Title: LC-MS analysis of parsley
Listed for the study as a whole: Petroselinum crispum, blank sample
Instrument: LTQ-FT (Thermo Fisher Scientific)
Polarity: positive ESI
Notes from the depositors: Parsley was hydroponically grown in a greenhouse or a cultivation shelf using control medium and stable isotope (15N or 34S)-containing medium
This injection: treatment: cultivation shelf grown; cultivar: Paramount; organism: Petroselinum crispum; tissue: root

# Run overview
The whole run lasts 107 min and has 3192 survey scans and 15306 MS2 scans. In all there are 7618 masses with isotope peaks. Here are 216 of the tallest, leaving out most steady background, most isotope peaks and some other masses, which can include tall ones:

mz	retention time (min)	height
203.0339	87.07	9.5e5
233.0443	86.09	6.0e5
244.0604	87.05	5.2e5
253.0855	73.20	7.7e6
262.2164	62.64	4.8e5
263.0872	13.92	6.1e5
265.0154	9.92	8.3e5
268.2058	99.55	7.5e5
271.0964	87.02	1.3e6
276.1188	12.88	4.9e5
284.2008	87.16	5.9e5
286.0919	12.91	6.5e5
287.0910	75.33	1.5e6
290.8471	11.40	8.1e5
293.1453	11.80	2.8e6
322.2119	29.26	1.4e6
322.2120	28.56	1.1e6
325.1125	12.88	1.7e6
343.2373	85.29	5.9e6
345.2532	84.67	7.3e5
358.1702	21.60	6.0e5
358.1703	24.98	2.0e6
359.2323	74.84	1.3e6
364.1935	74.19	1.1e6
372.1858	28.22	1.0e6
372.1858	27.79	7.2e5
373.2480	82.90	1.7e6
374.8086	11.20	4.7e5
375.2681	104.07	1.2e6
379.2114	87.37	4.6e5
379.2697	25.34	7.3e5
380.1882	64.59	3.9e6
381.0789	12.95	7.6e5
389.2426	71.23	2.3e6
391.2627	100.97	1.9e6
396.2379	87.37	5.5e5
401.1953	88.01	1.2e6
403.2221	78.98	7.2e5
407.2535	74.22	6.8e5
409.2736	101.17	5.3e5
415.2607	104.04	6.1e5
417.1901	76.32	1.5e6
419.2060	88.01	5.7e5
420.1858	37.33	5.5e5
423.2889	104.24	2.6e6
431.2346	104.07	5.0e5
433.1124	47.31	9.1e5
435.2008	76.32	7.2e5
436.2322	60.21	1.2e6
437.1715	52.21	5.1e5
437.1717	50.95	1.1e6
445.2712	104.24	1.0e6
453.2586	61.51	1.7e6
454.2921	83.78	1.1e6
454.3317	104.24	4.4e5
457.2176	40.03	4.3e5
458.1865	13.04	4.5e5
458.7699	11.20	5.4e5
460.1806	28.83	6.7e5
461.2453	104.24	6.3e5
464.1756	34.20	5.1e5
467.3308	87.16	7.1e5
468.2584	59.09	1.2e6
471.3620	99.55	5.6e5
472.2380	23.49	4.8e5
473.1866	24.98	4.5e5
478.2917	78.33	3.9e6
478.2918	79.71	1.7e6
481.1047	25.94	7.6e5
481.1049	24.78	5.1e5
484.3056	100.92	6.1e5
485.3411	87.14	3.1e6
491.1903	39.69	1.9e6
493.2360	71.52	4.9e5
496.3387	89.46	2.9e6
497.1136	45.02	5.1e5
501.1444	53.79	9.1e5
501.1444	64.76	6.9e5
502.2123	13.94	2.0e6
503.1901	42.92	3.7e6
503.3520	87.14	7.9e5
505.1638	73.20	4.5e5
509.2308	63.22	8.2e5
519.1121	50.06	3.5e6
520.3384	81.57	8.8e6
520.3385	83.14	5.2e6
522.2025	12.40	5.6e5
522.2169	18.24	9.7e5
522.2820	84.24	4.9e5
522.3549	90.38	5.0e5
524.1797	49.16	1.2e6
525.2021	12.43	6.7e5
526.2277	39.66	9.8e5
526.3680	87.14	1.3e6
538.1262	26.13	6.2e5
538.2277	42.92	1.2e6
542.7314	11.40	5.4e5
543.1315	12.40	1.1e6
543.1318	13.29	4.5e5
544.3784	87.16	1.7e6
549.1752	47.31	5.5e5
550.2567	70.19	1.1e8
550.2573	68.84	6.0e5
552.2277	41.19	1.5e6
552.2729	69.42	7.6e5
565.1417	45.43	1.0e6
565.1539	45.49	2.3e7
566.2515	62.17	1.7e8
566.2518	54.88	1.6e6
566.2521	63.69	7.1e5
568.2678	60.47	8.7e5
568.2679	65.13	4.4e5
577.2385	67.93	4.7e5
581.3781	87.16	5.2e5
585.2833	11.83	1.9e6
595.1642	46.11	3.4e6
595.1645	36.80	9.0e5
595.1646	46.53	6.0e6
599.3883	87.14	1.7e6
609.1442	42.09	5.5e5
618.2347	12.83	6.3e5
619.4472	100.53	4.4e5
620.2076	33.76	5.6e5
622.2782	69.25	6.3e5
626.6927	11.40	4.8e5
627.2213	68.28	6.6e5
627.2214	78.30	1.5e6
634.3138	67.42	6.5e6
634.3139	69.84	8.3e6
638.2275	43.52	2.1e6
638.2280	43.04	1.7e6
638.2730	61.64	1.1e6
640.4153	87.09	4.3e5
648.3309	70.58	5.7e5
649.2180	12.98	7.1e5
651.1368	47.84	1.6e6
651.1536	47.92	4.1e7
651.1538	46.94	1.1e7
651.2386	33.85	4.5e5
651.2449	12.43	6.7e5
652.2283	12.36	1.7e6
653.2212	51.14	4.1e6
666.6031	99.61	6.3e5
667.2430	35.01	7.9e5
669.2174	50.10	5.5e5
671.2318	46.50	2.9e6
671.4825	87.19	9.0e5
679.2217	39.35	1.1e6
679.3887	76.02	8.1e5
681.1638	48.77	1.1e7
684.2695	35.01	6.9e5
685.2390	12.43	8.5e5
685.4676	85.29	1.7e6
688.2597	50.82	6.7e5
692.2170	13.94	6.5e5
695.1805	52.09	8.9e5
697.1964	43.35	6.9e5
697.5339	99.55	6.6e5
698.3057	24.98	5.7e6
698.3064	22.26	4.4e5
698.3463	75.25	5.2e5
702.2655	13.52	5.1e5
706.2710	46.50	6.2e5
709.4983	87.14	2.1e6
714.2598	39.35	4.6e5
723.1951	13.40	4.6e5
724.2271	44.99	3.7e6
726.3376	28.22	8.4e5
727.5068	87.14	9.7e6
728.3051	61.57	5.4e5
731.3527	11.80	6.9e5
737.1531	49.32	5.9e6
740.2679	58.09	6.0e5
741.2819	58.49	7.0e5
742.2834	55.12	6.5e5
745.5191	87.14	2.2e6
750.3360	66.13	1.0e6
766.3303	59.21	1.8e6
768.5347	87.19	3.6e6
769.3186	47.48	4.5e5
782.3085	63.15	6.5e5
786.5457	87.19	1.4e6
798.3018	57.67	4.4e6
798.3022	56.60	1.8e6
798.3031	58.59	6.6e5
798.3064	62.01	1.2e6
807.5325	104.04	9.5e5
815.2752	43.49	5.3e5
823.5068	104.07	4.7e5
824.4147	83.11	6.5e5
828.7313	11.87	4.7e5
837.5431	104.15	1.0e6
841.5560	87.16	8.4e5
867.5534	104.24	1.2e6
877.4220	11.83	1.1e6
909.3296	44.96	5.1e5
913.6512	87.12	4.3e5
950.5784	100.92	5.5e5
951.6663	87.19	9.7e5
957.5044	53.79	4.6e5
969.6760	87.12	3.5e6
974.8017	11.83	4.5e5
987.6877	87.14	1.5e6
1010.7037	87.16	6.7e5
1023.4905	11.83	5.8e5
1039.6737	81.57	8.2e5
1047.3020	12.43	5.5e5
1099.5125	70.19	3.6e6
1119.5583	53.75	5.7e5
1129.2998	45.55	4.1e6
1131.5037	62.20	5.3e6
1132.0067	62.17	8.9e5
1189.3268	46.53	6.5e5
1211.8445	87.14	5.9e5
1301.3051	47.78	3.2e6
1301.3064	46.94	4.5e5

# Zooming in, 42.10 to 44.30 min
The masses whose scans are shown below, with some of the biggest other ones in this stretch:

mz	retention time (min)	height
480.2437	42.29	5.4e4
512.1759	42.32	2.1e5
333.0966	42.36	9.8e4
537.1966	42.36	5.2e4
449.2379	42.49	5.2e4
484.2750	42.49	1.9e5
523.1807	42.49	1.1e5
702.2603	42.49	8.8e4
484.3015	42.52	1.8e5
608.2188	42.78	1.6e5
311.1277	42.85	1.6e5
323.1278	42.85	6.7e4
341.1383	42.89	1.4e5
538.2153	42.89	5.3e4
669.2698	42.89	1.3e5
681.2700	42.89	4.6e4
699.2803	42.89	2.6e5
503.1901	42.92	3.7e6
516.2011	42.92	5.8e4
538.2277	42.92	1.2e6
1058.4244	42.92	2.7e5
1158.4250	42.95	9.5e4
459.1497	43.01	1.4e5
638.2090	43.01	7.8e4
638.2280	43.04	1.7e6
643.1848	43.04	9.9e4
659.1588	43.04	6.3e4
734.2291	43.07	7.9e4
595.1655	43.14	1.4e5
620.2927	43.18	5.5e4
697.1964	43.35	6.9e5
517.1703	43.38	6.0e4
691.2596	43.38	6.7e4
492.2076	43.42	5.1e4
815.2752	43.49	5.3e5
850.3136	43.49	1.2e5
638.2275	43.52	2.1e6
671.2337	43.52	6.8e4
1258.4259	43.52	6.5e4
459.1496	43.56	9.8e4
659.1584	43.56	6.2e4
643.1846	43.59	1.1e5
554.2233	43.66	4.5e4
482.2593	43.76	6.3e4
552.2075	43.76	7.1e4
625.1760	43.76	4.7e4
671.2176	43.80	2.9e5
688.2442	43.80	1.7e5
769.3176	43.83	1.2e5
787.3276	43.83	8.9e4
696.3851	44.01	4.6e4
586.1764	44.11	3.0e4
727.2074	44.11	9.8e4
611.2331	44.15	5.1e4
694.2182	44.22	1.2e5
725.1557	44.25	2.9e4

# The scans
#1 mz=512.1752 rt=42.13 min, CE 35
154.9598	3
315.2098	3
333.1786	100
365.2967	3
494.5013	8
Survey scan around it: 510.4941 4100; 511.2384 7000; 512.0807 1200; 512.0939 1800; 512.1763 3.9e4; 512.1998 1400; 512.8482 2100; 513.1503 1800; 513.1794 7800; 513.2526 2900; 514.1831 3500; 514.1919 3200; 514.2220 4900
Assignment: Ranked ion formulas (unconfirmed): C19H36N3O7P2S+ 0.19. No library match.

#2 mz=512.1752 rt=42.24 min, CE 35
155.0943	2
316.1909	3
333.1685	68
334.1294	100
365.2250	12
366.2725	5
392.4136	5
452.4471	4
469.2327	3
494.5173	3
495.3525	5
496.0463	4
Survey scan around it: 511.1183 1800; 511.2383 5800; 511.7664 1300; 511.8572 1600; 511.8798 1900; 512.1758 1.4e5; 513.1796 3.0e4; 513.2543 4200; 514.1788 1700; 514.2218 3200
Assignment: Ranked ion formulas (unconfirmed): C23H30NO12+ 0.62. If right, neutral C23H26O12, [M+NH4]+. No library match.

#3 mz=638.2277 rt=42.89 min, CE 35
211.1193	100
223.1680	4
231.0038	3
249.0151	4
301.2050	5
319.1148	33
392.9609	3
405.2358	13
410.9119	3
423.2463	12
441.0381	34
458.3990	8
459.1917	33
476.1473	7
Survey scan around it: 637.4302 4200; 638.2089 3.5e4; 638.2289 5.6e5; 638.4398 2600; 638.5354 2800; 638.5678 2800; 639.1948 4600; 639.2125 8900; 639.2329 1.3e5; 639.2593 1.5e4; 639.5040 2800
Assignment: Ranked ion formulas (unconfirmed): C37H34F2N3O3S+ 0.31. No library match.

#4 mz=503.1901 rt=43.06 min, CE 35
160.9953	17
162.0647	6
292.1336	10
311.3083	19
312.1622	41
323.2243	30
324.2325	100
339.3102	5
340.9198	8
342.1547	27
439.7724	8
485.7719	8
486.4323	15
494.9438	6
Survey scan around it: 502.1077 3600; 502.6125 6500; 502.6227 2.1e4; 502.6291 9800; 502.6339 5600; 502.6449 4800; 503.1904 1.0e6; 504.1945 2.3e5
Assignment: No confident formula. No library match.

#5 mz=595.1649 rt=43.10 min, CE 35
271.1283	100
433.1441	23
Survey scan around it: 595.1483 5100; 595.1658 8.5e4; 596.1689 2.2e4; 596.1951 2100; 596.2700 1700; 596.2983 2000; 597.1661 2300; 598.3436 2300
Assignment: Composition C27H31O15+; not identified further. A better scan would help confirm this. Some main peaks are unassigned, so the spectrum may be mixed.

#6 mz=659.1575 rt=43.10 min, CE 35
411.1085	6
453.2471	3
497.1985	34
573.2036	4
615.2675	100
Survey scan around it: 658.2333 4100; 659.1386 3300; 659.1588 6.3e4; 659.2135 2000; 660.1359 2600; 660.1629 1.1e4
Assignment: Best ion formula, uncertain: C26H36KO17+. This ion alone may not settle the call. Some main peaks are unassigned, so the spectrum may be mixed.

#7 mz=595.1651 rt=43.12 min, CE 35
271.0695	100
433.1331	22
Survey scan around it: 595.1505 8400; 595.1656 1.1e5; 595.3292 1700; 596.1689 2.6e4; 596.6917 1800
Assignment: Composition C27H31O15+; not identified further. A better scan would help confirm this. Some main peaks are unassigned, so the spectrum may be mixed.

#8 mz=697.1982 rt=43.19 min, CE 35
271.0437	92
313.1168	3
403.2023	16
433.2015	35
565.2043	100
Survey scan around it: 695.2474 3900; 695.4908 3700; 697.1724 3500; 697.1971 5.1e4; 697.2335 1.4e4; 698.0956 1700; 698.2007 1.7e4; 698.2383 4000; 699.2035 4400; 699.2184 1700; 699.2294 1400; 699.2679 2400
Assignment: Ranked ion formulas (unconfirmed): C32H33N4O14+ 0.10. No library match.

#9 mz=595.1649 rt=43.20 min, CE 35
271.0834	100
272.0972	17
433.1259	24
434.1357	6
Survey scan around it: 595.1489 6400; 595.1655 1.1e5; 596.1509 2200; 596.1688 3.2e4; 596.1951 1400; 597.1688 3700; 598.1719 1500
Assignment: Composition C27H31O15+; not identified further. A better scan would help confirm this.

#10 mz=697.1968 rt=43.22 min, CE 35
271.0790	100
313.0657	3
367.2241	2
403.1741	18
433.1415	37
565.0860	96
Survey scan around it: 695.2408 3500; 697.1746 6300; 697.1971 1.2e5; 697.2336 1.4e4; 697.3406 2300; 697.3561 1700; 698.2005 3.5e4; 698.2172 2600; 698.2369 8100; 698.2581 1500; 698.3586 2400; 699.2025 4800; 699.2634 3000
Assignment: Ranked ion formulas (unconfirmed): C25H38N4O17P+ 0.09. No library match.

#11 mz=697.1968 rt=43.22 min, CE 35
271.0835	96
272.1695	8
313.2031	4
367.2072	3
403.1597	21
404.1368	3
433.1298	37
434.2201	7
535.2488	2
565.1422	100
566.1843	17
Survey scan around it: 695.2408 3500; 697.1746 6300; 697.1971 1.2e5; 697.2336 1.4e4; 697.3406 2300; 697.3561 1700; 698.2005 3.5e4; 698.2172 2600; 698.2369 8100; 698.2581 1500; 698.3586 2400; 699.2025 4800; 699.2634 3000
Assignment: Ranked ion formulas (unconfirmed): C23H43N2O18P2+ 0.12. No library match.

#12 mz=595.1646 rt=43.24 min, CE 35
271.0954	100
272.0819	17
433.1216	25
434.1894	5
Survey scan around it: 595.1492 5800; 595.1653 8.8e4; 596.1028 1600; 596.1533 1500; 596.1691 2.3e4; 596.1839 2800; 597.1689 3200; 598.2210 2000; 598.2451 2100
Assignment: Best ion formula, uncertain: C27H31O15+. A better scan would help confirm this. Confidence 0.89.

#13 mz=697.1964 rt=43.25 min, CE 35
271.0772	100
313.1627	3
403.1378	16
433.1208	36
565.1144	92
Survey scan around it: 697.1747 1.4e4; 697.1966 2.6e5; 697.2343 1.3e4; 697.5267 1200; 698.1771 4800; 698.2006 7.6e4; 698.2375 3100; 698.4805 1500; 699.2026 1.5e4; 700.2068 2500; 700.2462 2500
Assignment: Ranked ion formulas (unconfirmed): C25H38N4O17P+ 0.36. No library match.

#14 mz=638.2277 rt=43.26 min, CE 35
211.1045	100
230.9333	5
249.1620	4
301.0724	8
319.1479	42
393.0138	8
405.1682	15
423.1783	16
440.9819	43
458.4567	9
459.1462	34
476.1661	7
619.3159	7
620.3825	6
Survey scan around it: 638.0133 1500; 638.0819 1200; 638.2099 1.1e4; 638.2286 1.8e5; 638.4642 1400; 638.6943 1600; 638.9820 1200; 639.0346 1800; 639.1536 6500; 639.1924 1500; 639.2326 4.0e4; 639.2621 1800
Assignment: Elutes with scan 6, and together they fit one molecule, C26H36O17, as [M+K]+ there and [M+NH4]+ here. The ion is then C26H40NO17+.

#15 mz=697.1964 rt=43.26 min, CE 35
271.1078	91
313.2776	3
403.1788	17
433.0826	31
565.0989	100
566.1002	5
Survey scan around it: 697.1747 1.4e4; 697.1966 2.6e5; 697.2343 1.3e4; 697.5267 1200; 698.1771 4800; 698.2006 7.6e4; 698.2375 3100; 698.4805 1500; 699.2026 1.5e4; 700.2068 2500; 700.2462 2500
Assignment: Ranked ion formulas (unconfirmed): C25H38N4O17P+ 0.11. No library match.

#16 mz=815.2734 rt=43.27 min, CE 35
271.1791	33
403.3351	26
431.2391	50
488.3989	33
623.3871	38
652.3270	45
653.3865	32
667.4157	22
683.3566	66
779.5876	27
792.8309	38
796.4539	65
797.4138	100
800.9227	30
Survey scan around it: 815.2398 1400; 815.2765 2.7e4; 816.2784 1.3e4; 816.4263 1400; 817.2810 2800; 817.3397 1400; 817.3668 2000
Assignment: Best ion formula, uncertain: C38H48NaO18+. Some main peaks are unassigned, so the spectrum may be mixed.

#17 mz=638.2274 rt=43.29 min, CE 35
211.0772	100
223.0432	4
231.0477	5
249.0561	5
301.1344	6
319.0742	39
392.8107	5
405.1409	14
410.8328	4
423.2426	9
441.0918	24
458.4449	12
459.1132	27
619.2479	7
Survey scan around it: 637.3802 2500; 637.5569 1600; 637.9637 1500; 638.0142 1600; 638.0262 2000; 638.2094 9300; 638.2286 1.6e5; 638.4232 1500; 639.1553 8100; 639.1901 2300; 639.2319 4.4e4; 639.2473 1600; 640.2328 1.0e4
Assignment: Best ion formula, uncertain: C26H40NO17+. A better scan would help confirm this.

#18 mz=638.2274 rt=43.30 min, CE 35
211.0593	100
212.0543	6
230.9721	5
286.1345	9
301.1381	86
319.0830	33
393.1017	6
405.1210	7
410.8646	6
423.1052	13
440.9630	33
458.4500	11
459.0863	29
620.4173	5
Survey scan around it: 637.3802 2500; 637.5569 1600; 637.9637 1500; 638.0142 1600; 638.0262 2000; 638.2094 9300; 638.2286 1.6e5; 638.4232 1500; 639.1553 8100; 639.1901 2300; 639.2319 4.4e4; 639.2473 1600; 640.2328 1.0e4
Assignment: Best ion formula, uncertain: C26H40NO17+. A better scan would help confirm this. Confidence 0.80.

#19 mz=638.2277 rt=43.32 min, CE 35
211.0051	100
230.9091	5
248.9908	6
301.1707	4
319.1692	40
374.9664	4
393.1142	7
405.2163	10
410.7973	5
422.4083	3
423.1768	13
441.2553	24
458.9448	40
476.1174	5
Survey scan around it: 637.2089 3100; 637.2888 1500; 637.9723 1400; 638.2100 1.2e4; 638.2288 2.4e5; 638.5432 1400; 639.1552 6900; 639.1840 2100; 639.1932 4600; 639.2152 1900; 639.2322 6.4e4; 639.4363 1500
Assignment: Best ion formula, uncertain: C26H40NO17+. A better scan would help confirm this. Some main peaks are unassigned, so the spectrum may be mixed.

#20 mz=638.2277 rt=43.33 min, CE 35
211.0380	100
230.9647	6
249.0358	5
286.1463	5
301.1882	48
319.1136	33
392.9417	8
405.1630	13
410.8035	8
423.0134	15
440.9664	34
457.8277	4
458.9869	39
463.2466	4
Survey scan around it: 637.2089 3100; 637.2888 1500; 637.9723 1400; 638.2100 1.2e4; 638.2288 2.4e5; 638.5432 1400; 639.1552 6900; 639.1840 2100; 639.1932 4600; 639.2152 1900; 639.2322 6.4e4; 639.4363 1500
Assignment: Best ion formula, uncertain: C26H40NO17+. A better scan would help confirm this.

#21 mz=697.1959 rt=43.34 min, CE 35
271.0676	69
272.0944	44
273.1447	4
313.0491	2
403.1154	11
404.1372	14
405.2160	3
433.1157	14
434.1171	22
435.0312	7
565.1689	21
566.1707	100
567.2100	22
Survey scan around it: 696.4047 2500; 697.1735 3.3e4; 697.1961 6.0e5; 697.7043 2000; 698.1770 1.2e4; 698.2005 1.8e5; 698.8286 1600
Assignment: Ranked ion formulas (unconfirmed): C25H38N4O17P+ 0.14. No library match.

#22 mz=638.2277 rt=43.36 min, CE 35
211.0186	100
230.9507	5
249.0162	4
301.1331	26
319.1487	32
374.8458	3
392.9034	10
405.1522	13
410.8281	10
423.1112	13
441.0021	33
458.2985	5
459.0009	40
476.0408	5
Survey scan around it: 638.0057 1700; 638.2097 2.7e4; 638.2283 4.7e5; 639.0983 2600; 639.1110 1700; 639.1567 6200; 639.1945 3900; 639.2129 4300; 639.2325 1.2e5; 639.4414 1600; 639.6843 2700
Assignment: Best ion formula, uncertain: C26H40NO17+. A better scan would help confirm this. Confidence 0.80.

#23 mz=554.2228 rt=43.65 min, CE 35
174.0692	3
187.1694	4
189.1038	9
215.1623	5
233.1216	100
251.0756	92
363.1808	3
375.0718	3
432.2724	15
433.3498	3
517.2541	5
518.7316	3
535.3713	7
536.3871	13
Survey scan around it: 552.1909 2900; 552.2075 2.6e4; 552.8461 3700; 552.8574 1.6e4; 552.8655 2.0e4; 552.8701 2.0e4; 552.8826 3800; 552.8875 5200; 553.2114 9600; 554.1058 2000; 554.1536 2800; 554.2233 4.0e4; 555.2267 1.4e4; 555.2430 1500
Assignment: Best ion formula, uncertain: C26H36NO12+.

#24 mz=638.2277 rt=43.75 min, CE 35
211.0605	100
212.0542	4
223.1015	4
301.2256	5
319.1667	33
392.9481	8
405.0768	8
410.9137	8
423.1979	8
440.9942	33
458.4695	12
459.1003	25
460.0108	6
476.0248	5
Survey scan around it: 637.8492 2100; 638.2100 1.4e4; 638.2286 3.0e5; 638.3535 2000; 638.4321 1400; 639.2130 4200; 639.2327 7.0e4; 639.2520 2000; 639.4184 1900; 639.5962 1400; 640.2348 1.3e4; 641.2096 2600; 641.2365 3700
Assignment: Best ion formula, uncertain: C26H40NO17+. A better scan would help confirm this. Confidence 0.81.

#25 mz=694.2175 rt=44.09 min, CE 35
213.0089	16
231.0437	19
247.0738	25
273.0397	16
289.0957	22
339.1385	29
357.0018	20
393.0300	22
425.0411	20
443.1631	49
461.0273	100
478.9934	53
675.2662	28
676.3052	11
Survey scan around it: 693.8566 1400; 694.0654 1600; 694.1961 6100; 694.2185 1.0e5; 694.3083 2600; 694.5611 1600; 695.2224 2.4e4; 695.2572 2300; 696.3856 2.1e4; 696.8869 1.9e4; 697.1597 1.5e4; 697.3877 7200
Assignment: No confident formula. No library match.

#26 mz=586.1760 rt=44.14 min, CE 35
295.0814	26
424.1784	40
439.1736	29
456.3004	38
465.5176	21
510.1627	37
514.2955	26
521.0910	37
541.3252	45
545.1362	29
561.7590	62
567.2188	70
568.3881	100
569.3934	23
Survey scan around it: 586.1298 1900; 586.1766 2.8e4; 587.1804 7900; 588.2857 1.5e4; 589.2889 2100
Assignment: Best ion formula, uncertain: C25H32NO15+. Some main peaks are unassigned, so the spectrum may be mixed.

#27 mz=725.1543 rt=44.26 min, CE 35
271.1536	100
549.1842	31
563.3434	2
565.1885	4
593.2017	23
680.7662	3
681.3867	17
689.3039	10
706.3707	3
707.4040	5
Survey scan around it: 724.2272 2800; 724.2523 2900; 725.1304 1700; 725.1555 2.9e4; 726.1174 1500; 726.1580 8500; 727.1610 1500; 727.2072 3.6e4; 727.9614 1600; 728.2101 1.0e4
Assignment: Ranked ion formulas (unconfirmed): C35H35O13P2+ 0.09. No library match.

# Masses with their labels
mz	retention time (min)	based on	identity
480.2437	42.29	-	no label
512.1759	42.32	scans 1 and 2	no label
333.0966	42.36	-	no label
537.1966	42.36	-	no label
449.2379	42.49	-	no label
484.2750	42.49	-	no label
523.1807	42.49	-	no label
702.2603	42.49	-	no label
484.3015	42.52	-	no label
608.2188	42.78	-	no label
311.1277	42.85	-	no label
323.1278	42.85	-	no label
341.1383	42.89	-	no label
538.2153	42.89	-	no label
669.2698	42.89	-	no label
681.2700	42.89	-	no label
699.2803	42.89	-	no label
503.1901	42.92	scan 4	no label
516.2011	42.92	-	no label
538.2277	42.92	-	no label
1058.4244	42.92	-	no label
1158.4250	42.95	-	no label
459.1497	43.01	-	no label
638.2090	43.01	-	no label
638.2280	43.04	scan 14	tentatively C26H40NO17+, which with 643.1848 and 659.1588 fits [M+NH4]+ of C26H36O17
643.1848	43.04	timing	probably [M+Na]+ of the molecule that gives 638.2280 (tentatively C26H36O17)
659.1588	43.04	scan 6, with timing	probably [M+K]+ of the molecule that gives 638.2280 (tentatively C26H36O17)
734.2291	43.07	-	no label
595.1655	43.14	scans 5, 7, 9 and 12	probably C27H31O15+ (the spectrum may be mixed)
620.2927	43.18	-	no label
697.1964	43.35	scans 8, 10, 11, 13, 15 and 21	no label
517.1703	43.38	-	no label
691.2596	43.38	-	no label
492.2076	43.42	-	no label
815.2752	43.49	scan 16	tentatively C38H48NaO18+ (the spectrum may be mixed)
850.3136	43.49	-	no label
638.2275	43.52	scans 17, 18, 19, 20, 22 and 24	tentatively C26H40NO17+, which with 643.1846, 659.1584 and 1258.4259 fits [M+NH4]+ of C26H36O17
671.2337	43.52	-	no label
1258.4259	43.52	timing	probably [2M+NH4]+ of the molecule that gives 638.2275 (tentatively C26H36O17)
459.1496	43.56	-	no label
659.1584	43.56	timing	probably [M+K]+ of the molecule that gives 638.2275 (tentatively C26H36O17)
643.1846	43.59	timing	probably [M+Na]+ of the molecule that gives 638.2275 (tentatively C26H36O17)
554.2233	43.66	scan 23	tentatively C26H36NO12+
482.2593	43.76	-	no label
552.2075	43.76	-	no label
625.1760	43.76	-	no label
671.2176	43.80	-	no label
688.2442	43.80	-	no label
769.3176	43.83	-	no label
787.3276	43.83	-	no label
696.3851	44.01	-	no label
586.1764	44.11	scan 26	tentatively C25H32NO15+ (the spectrum may be mixed)
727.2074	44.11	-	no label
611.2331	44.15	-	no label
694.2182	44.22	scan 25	no label
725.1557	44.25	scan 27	no label

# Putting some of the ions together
- At 43.04 min, 3 masses probably come from one molecule, C26H36O17: 638.2280 [M+NH4]+, 643.1848 [M+Na]+ and 659.1588 [M+K]+.
- At 43.52 min, 4 masses probably come from one molecule, C26H36O17: 638.2275 [M+NH4]+, 643.1846 [M+Na]+, 659.1584 [M+K]+ and 1258.4259 [2M+NH4]+.